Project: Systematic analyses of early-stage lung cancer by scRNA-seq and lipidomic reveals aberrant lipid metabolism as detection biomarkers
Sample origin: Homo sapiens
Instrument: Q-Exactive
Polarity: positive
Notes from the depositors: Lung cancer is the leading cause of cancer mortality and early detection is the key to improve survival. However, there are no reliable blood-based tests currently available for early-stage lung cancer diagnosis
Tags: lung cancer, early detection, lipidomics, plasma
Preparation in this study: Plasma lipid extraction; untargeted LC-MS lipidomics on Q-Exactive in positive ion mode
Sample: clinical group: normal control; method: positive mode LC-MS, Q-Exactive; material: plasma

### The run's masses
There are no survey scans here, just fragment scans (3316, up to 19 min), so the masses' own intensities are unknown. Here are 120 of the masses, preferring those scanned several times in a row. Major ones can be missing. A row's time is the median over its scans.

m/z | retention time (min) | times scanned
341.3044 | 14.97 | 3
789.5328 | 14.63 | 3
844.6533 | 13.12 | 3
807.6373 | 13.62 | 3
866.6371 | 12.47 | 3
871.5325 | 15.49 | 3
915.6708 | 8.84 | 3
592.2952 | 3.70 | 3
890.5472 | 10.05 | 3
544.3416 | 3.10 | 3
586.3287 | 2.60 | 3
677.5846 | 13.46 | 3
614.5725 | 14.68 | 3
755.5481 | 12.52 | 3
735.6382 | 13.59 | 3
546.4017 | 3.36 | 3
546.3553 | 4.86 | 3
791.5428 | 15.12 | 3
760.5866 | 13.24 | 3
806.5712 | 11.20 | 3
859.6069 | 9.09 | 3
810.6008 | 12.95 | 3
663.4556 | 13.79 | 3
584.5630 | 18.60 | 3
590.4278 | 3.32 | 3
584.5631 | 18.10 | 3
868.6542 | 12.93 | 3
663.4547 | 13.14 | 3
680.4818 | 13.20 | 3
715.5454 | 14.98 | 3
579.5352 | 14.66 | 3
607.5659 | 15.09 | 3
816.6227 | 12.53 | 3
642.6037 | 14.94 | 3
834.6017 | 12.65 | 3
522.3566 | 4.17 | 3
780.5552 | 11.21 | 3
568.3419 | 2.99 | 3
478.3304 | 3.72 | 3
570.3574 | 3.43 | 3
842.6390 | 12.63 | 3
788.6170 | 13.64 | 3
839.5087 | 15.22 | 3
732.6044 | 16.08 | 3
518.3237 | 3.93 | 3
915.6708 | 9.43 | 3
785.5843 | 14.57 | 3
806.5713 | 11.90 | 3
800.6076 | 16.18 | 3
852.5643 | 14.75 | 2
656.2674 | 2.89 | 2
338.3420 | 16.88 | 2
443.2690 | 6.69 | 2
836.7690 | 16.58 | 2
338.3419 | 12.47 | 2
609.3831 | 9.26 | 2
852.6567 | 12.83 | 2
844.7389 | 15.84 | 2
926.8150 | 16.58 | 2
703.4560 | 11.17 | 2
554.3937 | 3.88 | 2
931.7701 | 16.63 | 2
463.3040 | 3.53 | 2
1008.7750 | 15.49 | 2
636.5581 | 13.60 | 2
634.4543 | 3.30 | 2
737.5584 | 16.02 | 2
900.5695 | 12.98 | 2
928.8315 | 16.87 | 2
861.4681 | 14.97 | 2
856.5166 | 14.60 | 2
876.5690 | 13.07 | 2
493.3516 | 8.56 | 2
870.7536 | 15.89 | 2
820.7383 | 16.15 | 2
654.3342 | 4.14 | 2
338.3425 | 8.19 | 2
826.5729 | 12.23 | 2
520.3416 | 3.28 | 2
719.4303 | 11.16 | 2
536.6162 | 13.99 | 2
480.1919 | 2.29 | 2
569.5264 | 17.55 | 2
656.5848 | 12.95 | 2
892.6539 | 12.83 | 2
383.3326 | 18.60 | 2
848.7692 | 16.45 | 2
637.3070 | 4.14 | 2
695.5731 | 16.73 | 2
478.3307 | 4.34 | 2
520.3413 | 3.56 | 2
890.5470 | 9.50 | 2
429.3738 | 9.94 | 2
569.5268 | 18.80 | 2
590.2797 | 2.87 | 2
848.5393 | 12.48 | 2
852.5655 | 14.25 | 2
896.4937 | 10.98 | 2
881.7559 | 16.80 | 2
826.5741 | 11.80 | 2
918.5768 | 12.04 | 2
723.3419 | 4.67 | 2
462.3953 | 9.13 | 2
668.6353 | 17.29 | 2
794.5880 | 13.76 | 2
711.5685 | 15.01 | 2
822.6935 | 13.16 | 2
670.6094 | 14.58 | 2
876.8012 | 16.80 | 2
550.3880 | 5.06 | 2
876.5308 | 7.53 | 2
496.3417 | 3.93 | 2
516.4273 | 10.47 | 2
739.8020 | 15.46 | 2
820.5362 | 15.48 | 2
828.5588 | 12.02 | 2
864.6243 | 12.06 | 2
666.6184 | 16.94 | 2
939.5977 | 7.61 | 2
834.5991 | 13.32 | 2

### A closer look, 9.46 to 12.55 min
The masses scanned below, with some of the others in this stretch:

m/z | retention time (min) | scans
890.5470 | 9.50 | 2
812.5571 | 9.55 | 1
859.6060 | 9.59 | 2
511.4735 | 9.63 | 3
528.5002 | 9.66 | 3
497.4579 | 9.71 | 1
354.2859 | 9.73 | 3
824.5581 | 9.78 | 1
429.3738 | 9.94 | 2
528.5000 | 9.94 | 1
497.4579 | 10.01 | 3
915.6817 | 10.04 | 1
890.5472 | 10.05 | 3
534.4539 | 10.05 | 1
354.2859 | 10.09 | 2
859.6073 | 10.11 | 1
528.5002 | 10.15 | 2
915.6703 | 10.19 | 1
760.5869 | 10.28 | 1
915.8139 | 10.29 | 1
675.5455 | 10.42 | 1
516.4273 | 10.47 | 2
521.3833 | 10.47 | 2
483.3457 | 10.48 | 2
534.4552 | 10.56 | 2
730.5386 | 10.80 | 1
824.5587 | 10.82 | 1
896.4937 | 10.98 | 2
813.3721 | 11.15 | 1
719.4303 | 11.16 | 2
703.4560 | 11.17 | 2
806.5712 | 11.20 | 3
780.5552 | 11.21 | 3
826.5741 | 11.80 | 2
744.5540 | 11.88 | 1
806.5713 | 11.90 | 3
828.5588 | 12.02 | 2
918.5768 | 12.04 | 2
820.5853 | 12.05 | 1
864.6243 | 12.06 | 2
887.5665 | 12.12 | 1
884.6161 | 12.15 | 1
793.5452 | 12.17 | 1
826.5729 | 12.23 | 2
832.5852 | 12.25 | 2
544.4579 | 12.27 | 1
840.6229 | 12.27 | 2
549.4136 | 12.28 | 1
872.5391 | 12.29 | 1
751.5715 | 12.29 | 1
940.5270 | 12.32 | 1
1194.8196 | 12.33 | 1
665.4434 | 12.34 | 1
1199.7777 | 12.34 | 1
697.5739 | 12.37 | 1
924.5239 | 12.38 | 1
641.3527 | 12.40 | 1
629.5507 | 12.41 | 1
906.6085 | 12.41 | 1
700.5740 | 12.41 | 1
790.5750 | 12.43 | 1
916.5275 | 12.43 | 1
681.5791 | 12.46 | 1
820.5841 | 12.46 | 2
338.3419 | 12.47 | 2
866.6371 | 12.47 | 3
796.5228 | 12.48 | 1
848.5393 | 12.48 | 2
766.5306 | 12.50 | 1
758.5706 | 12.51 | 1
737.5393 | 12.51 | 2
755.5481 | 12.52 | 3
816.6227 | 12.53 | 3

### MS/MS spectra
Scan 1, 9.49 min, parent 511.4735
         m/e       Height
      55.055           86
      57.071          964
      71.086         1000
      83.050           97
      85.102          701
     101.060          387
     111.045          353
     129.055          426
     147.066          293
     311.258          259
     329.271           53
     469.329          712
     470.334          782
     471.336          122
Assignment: Composition C32H63O4+; not identified further. Likely class: Fatty Acyls.
Peak formulas, by exact mass: 55.055 C4H7+; 57.071 C4H9+; 71.086 C5H11+; 83.050 C5H7O+; 85.102 C6H13+; 101.060 C5H9O2+; 111.045 C6H7O2+; 129.055 C6H9O3+; 147.066 C6H11O4+; 311.258 C19H35O3+; 329.271 C19H37O4+

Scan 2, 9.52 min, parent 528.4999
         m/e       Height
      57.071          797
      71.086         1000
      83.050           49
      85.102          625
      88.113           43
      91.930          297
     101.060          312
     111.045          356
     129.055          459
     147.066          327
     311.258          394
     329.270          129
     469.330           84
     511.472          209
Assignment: C32H66NO4+; most likely C32H62O4 as [M+NH4]+. No structure assigned. Likely class: Fatty Acyls.
Ranked candidates for C32H62O4 [M+NH4]+: 0.23 bis(11-methyldodecyl) hexanedioate, CC(C)CCCCCCCCCCOC(=O)CCCCC(=O)OCCCCCCCCCCC(C)C; 0.06 ditridecyl hexanedioate, CCCCCCCCCCCCCOC(=O)CCCCC(=O)OCCCCCCCCCCCCC; 0.05 bis(3-butylnonyl) hexanedioate, CCCCCCC(CCCC)CCOC(=O)CCCCC(=O)OCCC(CCCC)CCCCCC; 0.66 something else
Peak formulas, by exact mass: 57.071 C4H9+; 71.086 C5H11+; 83.050 C5H7O+; 85.102 C6H13+; 101.060 C5H9O2+; 111.045 C6H7O2+; 129.055 C6H9O3+; 147.066 C6H11O4+; 329.270 C19H37O4+; 511.472 C32H63O4+ (NH3 lost)

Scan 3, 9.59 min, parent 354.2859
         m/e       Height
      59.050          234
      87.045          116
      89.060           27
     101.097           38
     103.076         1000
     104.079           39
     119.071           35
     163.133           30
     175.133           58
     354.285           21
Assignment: C17H40NO6+; most likely C17H36O6 as [M+NH4]+. No structure assigned. Likely class: Organooxygen compounds.
Ranked candidates for C17H36O6 [M+NH4]+: 0.42 CCCCOCCOCCOCOCCOCCOCCCC; 0.58 something else
Peak formulas, by exact mass: 59.050 C3H7O+; 87.045 C4H7O2+; 103.076 C5H11O2+; 175.133 C9H19O3+; 354.285 precursor

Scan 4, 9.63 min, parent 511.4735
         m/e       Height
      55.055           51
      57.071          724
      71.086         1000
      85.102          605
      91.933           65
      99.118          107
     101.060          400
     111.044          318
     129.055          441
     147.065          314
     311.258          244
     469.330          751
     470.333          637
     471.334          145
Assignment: Composition C32H63O4+; not identified further. Likely class: Fatty Acyls.
Peak formulas, by exact mass: 55.055 C4H7+; 57.071 C4H9+; 71.086 C5H11+; 85.102 C6H13+; 99.118 C7H15+; 101.060 C5H9O2+; 111.044 C6H7O2+; 129.055 C6H9O3+; 147.065 C6H11O4+; 311.258 C19H35O3+

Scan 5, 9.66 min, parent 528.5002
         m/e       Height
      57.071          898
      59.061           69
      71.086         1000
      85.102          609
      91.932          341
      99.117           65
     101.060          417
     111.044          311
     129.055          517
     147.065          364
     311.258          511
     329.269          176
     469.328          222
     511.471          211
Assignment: C32H66NO4+; most likely C32H62O4 as [M+NH4]+. No structure assigned. Likely class: Fatty Acyls.
Ranked candidates for C32H62O4 [M+NH4]+: 0.23 bis(11-methyldodecyl) hexanedioate, CC(C)CCCCCCCCCCOC(=O)CCCCC(=O)OCCCCCCCCCCC(C)C; 0.06 ditridecyl hexanedioate, CCCCCCCCCCCCCOC(=O)CCCCC(=O)OCCCCCCCCCCCCC; 0.05 bis(3-butylnonyl) hexanedioate, CCCCCCC(CCCC)CCOC(=O)CCCCC(=O)OCCC(CCCC)CCCCCC; 0.66 something else
Peak formulas, by exact mass: 57.071 C4H9+; 71.086 C5H11+; 85.102 C6H13+; 99.117 C7H15+; 101.060 C5H9O2+; 111.044 C6H7O2+; 129.055 C6H9O3+; 147.065 C6H11O4+; 329.269 C19H37O4+

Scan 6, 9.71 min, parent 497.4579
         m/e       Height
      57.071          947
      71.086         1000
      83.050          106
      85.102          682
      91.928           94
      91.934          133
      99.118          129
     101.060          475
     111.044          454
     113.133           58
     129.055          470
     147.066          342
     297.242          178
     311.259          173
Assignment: Composition C31H61O4+; not identified further. Likely class: Fatty Acyls.
Peak formulas, by exact mass: 57.071 C4H9+; 71.086 C5H11+; 83.050 C5H7O+; 85.102 C6H13+; 99.118 C7H15+; 101.060 C5H9O2+; 111.044 C6H7O2+; 113.133 C8H17+; 129.055 C6H9O3+; 147.066 C6H11O4+; 297.242 C18H33O3+; 311.259 C19H35O3+

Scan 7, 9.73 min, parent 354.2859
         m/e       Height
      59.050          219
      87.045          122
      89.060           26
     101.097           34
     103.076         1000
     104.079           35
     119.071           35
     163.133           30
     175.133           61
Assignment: C17H40NO6+; most likely C17H36O6 as [M+NH4]+. No structure assigned. Likely class: Organooxygen compounds.
Ranked candidates for C17H36O6 [M+NH4]+: 0.42 CCCCOCCOCCOCOCCOCCOCCCC; 0.58 something else
Peak formulas, by exact mass: 59.050 C3H7O+; 87.045 C4H7O2+; 103.076 C5H11O2+; 175.133 C9H19O3+

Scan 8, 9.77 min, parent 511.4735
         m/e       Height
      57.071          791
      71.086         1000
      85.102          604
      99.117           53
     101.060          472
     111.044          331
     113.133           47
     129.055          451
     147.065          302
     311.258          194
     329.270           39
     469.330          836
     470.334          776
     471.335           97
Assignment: Composition C32H63O4+; not identified further. Likely class: Fatty Acyls.
Peak formulas, by exact mass: 57.071 C4H9+; 71.086 C5H11+; 85.102 C6H13+; 99.117 C7H15+; 101.060 C5H9O2+; 111.044 C6H7O2+; 113.133 C8H17+; 129.055 C6H9O3+; 147.065 C6H11O4+; 311.258 C19H35O3+

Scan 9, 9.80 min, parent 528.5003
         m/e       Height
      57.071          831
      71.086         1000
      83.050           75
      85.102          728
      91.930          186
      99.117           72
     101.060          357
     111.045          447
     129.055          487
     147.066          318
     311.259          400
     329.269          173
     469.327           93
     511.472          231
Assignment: Composition C32H66NO4+; not identified further. Likely class: Fatty Acyls.
Peak formulas, by exact mass: 57.071 C4H9+; 71.086 C5H11+; 83.050 C5H7O+; 85.102 C6H13+; 99.117 C7H15+; 101.060 C5H9O2+; 111.045 C6H7O2+; 129.055 C6H9O3+; 147.066 C6H11O4+; 329.269 C19H37O4+; 511.472 C32H63O4+ (NH3 lost)

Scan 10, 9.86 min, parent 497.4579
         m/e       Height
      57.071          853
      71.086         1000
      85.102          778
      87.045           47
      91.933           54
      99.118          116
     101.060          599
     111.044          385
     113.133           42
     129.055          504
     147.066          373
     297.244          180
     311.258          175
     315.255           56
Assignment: Composition C31H61O4+; not identified further. Likely class: Fatty Acyls.
Peak formulas, by exact mass: 57.071 C4H9+; 71.086 C5H11+; 85.102 C6H13+; 87.045 C4H7O2+; 99.118 C7H15+; 101.060 C5H9O2+; 111.044 C6H7O2+; 113.133 C8H17+; 129.055 C6H9O3+; 147.066 C6H11O4+; 297.244 C18H33O3+; 311.258 C19H35O3+; 315.255 C18H35O4+

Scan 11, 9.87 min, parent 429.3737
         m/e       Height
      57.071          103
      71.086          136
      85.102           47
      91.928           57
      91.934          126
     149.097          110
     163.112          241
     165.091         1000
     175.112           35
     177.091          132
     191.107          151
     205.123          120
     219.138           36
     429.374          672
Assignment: Composition C29H49O2+; not identified further. Likely class: Prenol lipids.
Ranked candidates: 0.12 Cc1c(C)c2c(c(C)c1O)C=CC(C)(CCCC(C)CCCC(C)CCCC(C)C)O2 as [M+H]+; 0.09 Tocopherylquinone, CC1=C(C)C(=O)C(CCC(C)(O)CCCC(C)CCCC(C)CCCC(C)C)=C(C)C1=O as [M+H-H2O]+; 0.04 Cc1c(C)c2c(c(C)c1O)CCC(C)(CCCC(C)CCCC(C)CCCC(C)(C)O)O2 as [M+H-H2O]+; 0.03 13-hydroxy-alpha-tocopherol, Cc1c(C)c2c(c(C)c1O)CCC(C)(CCCC(C)CCCC(C)CCCC(C)CO)O2 as [M+H-H2O]+; 0.72 something else
Peak formulas, by exact mass: 57.071 C4H9+; 71.086 C5H11+; 85.102 C6H13+; 149.097 C10H13O+; 163.112 C11H15O+; 165.091 C10H13O2+; 177.091 C11H13O2+; 191.107 C12H15O2+; 205.123 C13H17O2+; 429.374 precursor

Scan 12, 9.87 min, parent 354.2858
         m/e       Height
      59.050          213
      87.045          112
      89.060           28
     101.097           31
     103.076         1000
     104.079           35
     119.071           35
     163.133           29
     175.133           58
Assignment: C17H40NO6+; most likely C17H36O6 as [M+NH4]+. No structure assigned. Likely class: Organooxygen compounds.
Ranked candidates for C17H36O6 [M+NH4]+: 0.42 CCCCOCCOCCOCOCCOCCOCCCC; 0.58 something else
Peak formulas, by exact mass: 59.050 C3H7O+; 87.045 C4H7O2+; 103.076 C5H11O2+; 175.133 C9H19O3+

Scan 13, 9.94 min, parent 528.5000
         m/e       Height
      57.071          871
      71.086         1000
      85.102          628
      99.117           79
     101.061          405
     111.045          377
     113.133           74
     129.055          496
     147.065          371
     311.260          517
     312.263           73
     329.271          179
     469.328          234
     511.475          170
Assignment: C32H66NO4+; most likely C32H62O4 as [M+NH4]+. No structure assigned. Likely class: Fatty Acyls.
Ranked candidates for C32H62O4 [M+NH4]+: 0.23 bis(11-methyldodecyl) hexanedioate, CC(C)CCCCCCCCCCOC(=O)CCCCC(=O)OCCCCCCCCCCC(C)C; 0.06 ditridecyl hexanedioate, CCCCCCCCCCCCCOC(=O)CCCCC(=O)OCCCCCCCCCCCCC; 0.05 bis(3-butylnonyl) hexanedioate, CCCCCCC(CCCC)CCOC(=O)CCCCC(=O)OCCC(CCCC)CCCCCC; 0.66 something else
Peak formulas, by exact mass: 57.071 C4H9+; 71.086 C5H11+; 85.102 C6H13+; 99.117 C7H15+; 101.061 C5H9O2+; 111.045 C6H7O2+; 113.133 C8H17+; 129.055 C6H9O3+; 147.065 C6H11O4+; 329.271 C19H37O4+; 511.475 C32H63O4+ (NH3 lost)

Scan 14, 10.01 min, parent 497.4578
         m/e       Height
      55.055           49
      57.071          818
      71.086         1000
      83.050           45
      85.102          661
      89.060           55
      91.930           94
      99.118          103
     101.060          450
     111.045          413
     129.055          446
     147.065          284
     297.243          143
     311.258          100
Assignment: Composition C31H61O4+; not identified further. Likely class: Fatty Acyls.
Peak formulas, by exact mass: 55.055 C4H7+; 57.071 C4H9+; 71.086 C5H11+; 83.050 C5H7O+; 85.102 C6H13+; 99.118 C7H15+; 101.060 C5H9O2+; 111.045 C6H7O2+; 129.055 C6H9O3+; 147.065 C6H11O4+; 297.243 C18H33O3+; 311.258 C19H35O3+

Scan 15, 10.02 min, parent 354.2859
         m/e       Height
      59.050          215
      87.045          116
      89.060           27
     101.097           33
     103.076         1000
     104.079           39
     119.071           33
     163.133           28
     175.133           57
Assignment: C17H40NO6+; most likely C17H36O6 as [M+NH4]+. No structure assigned. Likely class: Organooxygen compounds.
Ranked candidates for C17H36O6 [M+NH4]+: 0.42 CCCCOCCOCCOCOCCOCCOCCCC; 0.58 something else
Peak formulas, by exact mass: 59.050 C3H7O+; 87.045 C4H7O2+; 103.076 C5H11O2+; 175.133 C9H19O3+

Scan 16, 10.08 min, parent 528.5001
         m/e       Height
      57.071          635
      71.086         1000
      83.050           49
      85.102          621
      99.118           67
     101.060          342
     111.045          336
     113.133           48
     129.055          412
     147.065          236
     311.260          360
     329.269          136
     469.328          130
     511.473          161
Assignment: C32H66NO4+; most likely C32H62O4 as [M+NH4]+. No structure assigned. Likely class: Fatty Acyls.
Ranked candidates for C32H62O4 [M+NH4]+: 0.23 bis(11-methyldodecyl) hexanedioate, CC(C)CCCCCCCCCCOC(=O)CCCCC(=O)OCCCCCCCCCCC(C)C; 0.06 ditridecyl hexanedioate, CCCCCCCCCCCCCOC(=O)CCCCC(=O)OCCCCCCCCCCCCC; 0.05 bis(3-butylnonyl) hexanedioate, CCCCCCC(CCCC)CCOC(=O)CCCCC(=O)OCCC(CCCC)CCCCCC; 0.66 something else
Peak formulas, by exact mass: 57.071 C4H9+; 71.086 C5H11+; 83.050 C5H7O+; 85.102 C6H13+; 99.118 C7H15+; 101.060 C5H9O2+; 111.045 C6H7O2+; 113.133 C8H17+; 129.055 C6H9O3+; 147.065 C6H11O4+; 329.269 C19H37O4+; 511.473 C32H63O4+ (NH3 lost)

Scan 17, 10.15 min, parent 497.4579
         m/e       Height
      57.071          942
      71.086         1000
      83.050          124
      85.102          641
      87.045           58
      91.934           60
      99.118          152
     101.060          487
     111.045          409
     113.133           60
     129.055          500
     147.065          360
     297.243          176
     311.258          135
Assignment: Composition C31H61O4+; not identified further. Likely class: Fatty Acyls.
Peak formulas, by exact mass: 57.071 C4H9+; 71.086 C5H11+; 83.050 C5H7O+; 85.102 C6H13+; 87.045 C4H7O2+; 99.118 C7H15+; 101.060 C5H9O2+; 111.045 C6H7O2+; 113.133 C8H17+; 129.055 C6H9O3+; 147.065 C6H11O4+; 297.243 C18H33O3+; 311.258 C19H35O3+

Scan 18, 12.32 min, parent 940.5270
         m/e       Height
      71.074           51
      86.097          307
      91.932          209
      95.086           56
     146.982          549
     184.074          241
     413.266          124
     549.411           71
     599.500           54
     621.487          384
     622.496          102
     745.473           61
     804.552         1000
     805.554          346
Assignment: By mass alone: 95.086 C7H11+, 86.097 C5H12N+. No formula scored well. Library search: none.

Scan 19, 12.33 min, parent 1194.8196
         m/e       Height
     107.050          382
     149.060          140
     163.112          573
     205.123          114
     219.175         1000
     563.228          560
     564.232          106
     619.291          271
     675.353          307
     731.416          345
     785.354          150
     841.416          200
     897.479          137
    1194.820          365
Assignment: [M+NH4]+ of C73H108O12, probably Antioxidant 1010, CC(C)(C)c1cc(CCC(=O)OCC(COC(=O)CCc2cc(C(C)(C)C)c(O)c(C(C)(C)C)c2)(COC(=O)CCc2cc(C(C)(C)C)c(O)c(C(C)(C)C)c2)COC(=O)CCc2cc(C(C)(C)C)c(O)c(C(C)(C)C)c2)cc(C(C)(C)C)c1O.
Ranked candidates for C73H108O12 [M+NH4]+: 0.83 Antioxidant 1010, CC(C)(C)c1cc(CCC(=O)OCC(COC(=O)CCc2cc(C(C)(C)C)c(O)c(C(C)(C)C)c2)(COC(=O)CCc2cc(C(C)(C)C)c(O)c(C(C)(C)C)c2)COC(=O)CCc2cc(C(C)(C)C)c(O)c(C(C)(C)C)c2)cc(C(C)(C)C)c1O; 0.17 something else
Peak formulas, by exact mass: 107.050 C7H7O+ hydroxybenzyl; 149.060 C9H9O2+; 163.112 C11H15O+; 205.123 C13H17O2+; 219.175 C15H23O+ from *Cc1cc(C(C)(C)C)c(O)c(C(C)(C)C)c1; 675.353 C40H51O9+; 731.416 C44H59O9+; 785.354 C45H53O12+; 841.416 C49H61O12+; 897.479 C53H69O12+; 1194.820 precursor

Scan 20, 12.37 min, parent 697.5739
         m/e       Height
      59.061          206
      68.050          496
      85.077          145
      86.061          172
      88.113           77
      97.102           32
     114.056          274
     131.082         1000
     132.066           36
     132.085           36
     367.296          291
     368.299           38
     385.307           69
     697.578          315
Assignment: Candidate ion formulas, none certain: C40H77N2O7+, score 0.74. Top candidate: [M+H]+ of C40H76N2O7. Assuming C40H77N2O7+: assigned ions: 385.307 C21H41N2O4+, 367.296 C21H39N2O3+, 131.082 C5H11N2O2+, 114.056 C5H8NO2+, 88.113 C5H14N+, 86.061 C4H8NO+, 85.077 C4H9N2+, 68.050 C4H6N+, 59.061 C2H7N2+. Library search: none.

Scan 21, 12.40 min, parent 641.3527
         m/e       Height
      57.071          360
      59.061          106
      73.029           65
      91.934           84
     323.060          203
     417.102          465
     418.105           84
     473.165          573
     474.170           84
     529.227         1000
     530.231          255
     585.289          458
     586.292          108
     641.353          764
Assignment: Mass differences fit C4H8 to 585.289. By mass alone: 73.029 C3H5O2+, 59.061 C2H7N2+, 57.071 C4H9+. No formula scored well. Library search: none.

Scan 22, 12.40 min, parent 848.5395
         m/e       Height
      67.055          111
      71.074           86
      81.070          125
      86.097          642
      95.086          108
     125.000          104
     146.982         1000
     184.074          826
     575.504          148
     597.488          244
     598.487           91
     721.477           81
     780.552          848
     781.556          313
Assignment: Ion formula probably C45H80NNaO10P+. This ion alone may not settle the call.
Peak formulas, by exact mass: 67.055 C5H7+; 81.070 C6H9+; 86.097 C5H12N+; 95.086 C7H11+; 146.982 C2H5NaO4P+

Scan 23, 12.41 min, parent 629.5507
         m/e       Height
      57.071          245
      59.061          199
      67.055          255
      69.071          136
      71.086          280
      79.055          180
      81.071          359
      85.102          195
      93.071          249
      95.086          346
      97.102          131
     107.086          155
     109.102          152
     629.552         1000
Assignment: Candidate ion formulas, none certain: C41H73O4+, score 0.66; C36H73N2O6+, score 0.16. Top candidate: [M+H]+ of C41H72O4. Assuming C41H73O4+: fragment formulas: 109.102 C8H13+, 107.086 C8H11+, 97.102 C7H13+, 95.086 C7H11+, 93.071 C7H9+, 85.102 C6H13+, 81.071 C6H9+, 79.055 C6H7+, 71.086 C5H11+, 69.071 C5H9+, 67.055 C5H7+, 57.071 C4H9+. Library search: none.

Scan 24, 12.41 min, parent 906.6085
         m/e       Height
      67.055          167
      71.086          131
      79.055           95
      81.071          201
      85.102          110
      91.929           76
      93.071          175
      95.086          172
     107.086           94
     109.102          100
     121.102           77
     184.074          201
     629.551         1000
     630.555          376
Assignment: Ion formula probably C47H89NO13P+.
Peak formulas, by exact mass: 67.055 C5H7+; 71.086 C5H11+; 79.055 C6H7+; 81.071 C6H9+; 85.102 C6H13+; 93.071 C7H9+; 95.086 C7H11+; 107.086 C8H11+; 109.102 C8H13+; 121.102 C9H13+; 184.074 C5H15NO4P+; 629.551 C41H73O4+

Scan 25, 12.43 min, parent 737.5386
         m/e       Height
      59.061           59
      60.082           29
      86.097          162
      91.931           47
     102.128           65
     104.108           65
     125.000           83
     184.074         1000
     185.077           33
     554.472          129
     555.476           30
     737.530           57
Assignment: By mass alone: 104.108 C5H14NO+, 102.128 C6H16N+, 86.097 C5H12N+, 59.061 C2H7N2+. No formula scored well. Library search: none.

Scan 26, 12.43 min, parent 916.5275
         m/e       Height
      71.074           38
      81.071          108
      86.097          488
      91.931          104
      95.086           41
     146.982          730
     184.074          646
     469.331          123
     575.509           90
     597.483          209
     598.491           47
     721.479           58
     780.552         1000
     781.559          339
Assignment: By mass alone: 86.097 C5H12N+, 81.071 C6H9+. No formula scored well. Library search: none.

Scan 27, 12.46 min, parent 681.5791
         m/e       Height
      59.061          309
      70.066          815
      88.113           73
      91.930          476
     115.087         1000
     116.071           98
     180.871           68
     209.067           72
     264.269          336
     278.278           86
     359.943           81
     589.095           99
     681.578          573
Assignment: C40H77N2O6+; most likely C40H76N2O6 as [M+H]+. No structure assigned.
Peak formulas, by exact mass: 59.061 C2H7N2+; 70.066 C4H8N+; 88.113 C5H14N+; 115.087 C5H11N2O+; 116.071 C5H10NO2+; 264.269 C18H34N+; 681.578 precursor

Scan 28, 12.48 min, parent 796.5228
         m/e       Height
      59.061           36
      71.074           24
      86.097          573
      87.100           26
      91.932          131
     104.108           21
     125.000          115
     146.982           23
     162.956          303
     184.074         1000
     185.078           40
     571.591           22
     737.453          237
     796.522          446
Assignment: Mass differences fit C3H9N to 737.453. By mass alone: 86.097 C5H12N+. No formula scored well. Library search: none.

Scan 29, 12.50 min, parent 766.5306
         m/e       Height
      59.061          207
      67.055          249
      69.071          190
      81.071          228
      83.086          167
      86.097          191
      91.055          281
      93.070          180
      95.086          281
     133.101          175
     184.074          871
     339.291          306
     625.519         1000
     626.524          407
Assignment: By mass alone: 133.101 C10H13+, 95.086 C7H11+, 93.070 C7H9+, 91.055 C7H7+, 86.097 C5H12N+, 83.086 C6H11+, 81.071 C6H9+, 69.071 C5H9+, 67.055 C5H7+, 59.061 C2H7N2+. Possible markers: 91.055 (benzyl or tropylium). No formula scored well. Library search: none.

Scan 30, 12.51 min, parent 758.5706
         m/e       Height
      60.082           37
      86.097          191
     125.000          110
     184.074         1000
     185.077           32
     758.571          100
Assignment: Level 3: PC 34:2 | C42H80NO8P | [M+H]+.
Peak formulas, by exact mass: 86.097 C5H12N+; 125.000 C2H6O4P+; 184.074 C5H15NO4P+; 758.571 precursor

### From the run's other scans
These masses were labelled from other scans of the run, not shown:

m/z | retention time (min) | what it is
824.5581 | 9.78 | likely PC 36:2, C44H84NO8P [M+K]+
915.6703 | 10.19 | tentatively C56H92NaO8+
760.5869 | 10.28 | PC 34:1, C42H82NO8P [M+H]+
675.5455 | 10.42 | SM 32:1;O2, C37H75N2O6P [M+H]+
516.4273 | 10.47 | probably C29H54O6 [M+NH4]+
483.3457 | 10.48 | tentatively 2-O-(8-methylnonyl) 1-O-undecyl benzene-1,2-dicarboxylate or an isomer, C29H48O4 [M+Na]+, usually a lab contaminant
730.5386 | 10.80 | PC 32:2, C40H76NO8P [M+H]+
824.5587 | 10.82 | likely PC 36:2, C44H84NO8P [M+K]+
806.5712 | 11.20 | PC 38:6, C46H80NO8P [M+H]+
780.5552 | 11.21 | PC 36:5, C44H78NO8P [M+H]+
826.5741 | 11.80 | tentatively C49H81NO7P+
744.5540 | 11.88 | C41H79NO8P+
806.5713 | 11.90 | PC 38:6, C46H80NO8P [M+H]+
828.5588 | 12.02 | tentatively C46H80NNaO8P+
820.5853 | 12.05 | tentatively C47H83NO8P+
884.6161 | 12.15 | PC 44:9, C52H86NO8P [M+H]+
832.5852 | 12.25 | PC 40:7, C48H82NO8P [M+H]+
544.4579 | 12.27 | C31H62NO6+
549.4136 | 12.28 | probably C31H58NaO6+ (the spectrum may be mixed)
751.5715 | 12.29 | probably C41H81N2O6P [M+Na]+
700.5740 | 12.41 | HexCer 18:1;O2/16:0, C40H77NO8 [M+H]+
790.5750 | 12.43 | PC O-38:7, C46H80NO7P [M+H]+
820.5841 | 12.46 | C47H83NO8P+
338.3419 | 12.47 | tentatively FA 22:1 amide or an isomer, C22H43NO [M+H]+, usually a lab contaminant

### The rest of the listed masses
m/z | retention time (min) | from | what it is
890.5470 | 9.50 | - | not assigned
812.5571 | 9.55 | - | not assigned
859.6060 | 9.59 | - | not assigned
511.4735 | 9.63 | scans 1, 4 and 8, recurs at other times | C32H63O4+ (perhaps background, or a peak's tail)
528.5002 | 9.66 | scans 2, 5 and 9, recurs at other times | probably C32H62O4 [M+NH4]+ (perhaps background, or a peak's tail)
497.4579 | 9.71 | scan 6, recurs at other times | C31H61O4+ (perhaps background, or a peak's tail)
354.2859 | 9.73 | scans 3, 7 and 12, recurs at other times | probably C17H36O6 [M+NH4]+ (perhaps background, or a peak's tail)
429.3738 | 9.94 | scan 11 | C29H49O2+
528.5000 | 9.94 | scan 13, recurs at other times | probably C32H62O4 [M+NH4]+ (perhaps background, or a peak's tail)
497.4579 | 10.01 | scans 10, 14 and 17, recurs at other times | C31H61O4+ (perhaps background, or a peak's tail)
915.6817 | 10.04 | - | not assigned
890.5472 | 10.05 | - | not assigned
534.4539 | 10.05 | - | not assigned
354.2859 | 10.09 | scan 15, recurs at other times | probably C17H36O6 [M+NH4]+ (perhaps background, or a peak's tail)
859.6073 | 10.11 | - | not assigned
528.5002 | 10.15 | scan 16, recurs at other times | probably C32H62O4 [M+NH4]+ (perhaps background, or a peak's tail)
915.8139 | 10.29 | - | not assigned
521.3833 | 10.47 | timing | probably [M+Na]+ of the molecule that gives 516.4273 (C29H54O6)
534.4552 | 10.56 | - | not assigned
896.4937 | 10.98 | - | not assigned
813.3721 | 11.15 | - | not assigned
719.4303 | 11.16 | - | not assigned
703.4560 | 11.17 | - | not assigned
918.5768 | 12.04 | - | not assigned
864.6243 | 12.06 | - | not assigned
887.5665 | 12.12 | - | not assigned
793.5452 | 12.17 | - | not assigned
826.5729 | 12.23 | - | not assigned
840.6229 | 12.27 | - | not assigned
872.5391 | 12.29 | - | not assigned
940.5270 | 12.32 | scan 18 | not assigned
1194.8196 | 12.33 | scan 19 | likely Antioxidant 1010, C73H108O12 [M+NH4]+, usually a lab contaminant
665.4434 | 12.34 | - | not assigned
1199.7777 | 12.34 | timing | probably [M+Na]+ of the molecule that gives 1194.8196 (likely Antioxidant 1010), usually a lab contaminant
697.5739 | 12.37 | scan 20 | not assigned
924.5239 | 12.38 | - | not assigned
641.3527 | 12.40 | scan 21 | not assigned
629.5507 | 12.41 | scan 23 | not assigned
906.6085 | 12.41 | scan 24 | tentatively C47H89NO13P+
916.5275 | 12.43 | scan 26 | not assigned
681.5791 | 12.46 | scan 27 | probably C40H76N2O6 [M+H]+
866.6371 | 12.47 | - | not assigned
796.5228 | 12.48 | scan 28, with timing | probably [M+K]+ of the molecule that gives 758.5706 (PC 34:2)
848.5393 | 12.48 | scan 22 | tentatively C45H80NNaO10P+
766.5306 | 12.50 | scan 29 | not assigned
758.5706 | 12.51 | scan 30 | PC 34:2, C42H80NO8P [M+H]+
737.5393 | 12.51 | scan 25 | not assigned
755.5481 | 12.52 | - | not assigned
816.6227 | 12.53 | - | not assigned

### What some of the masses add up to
- At 10.47 min, 2 masses probably come from one molecule, C29H54O6: 516.4273 [M+NH4]+ and 521.3833 [M+Na]+.
- At 12.33 min, 2 masses probably come from one molecule, likely Antioxidant 1010 (C73H108O12), usually a lab contaminant: 1194.8196 [M+NH4]+ and 1199.7777 [M+Na]+.
- At 12.51 min, 2 masses probably come from one molecule, PC 34:2 (C42H80NO8P): 758.5706 [M+H]+ and 796.5228 [M+K]+.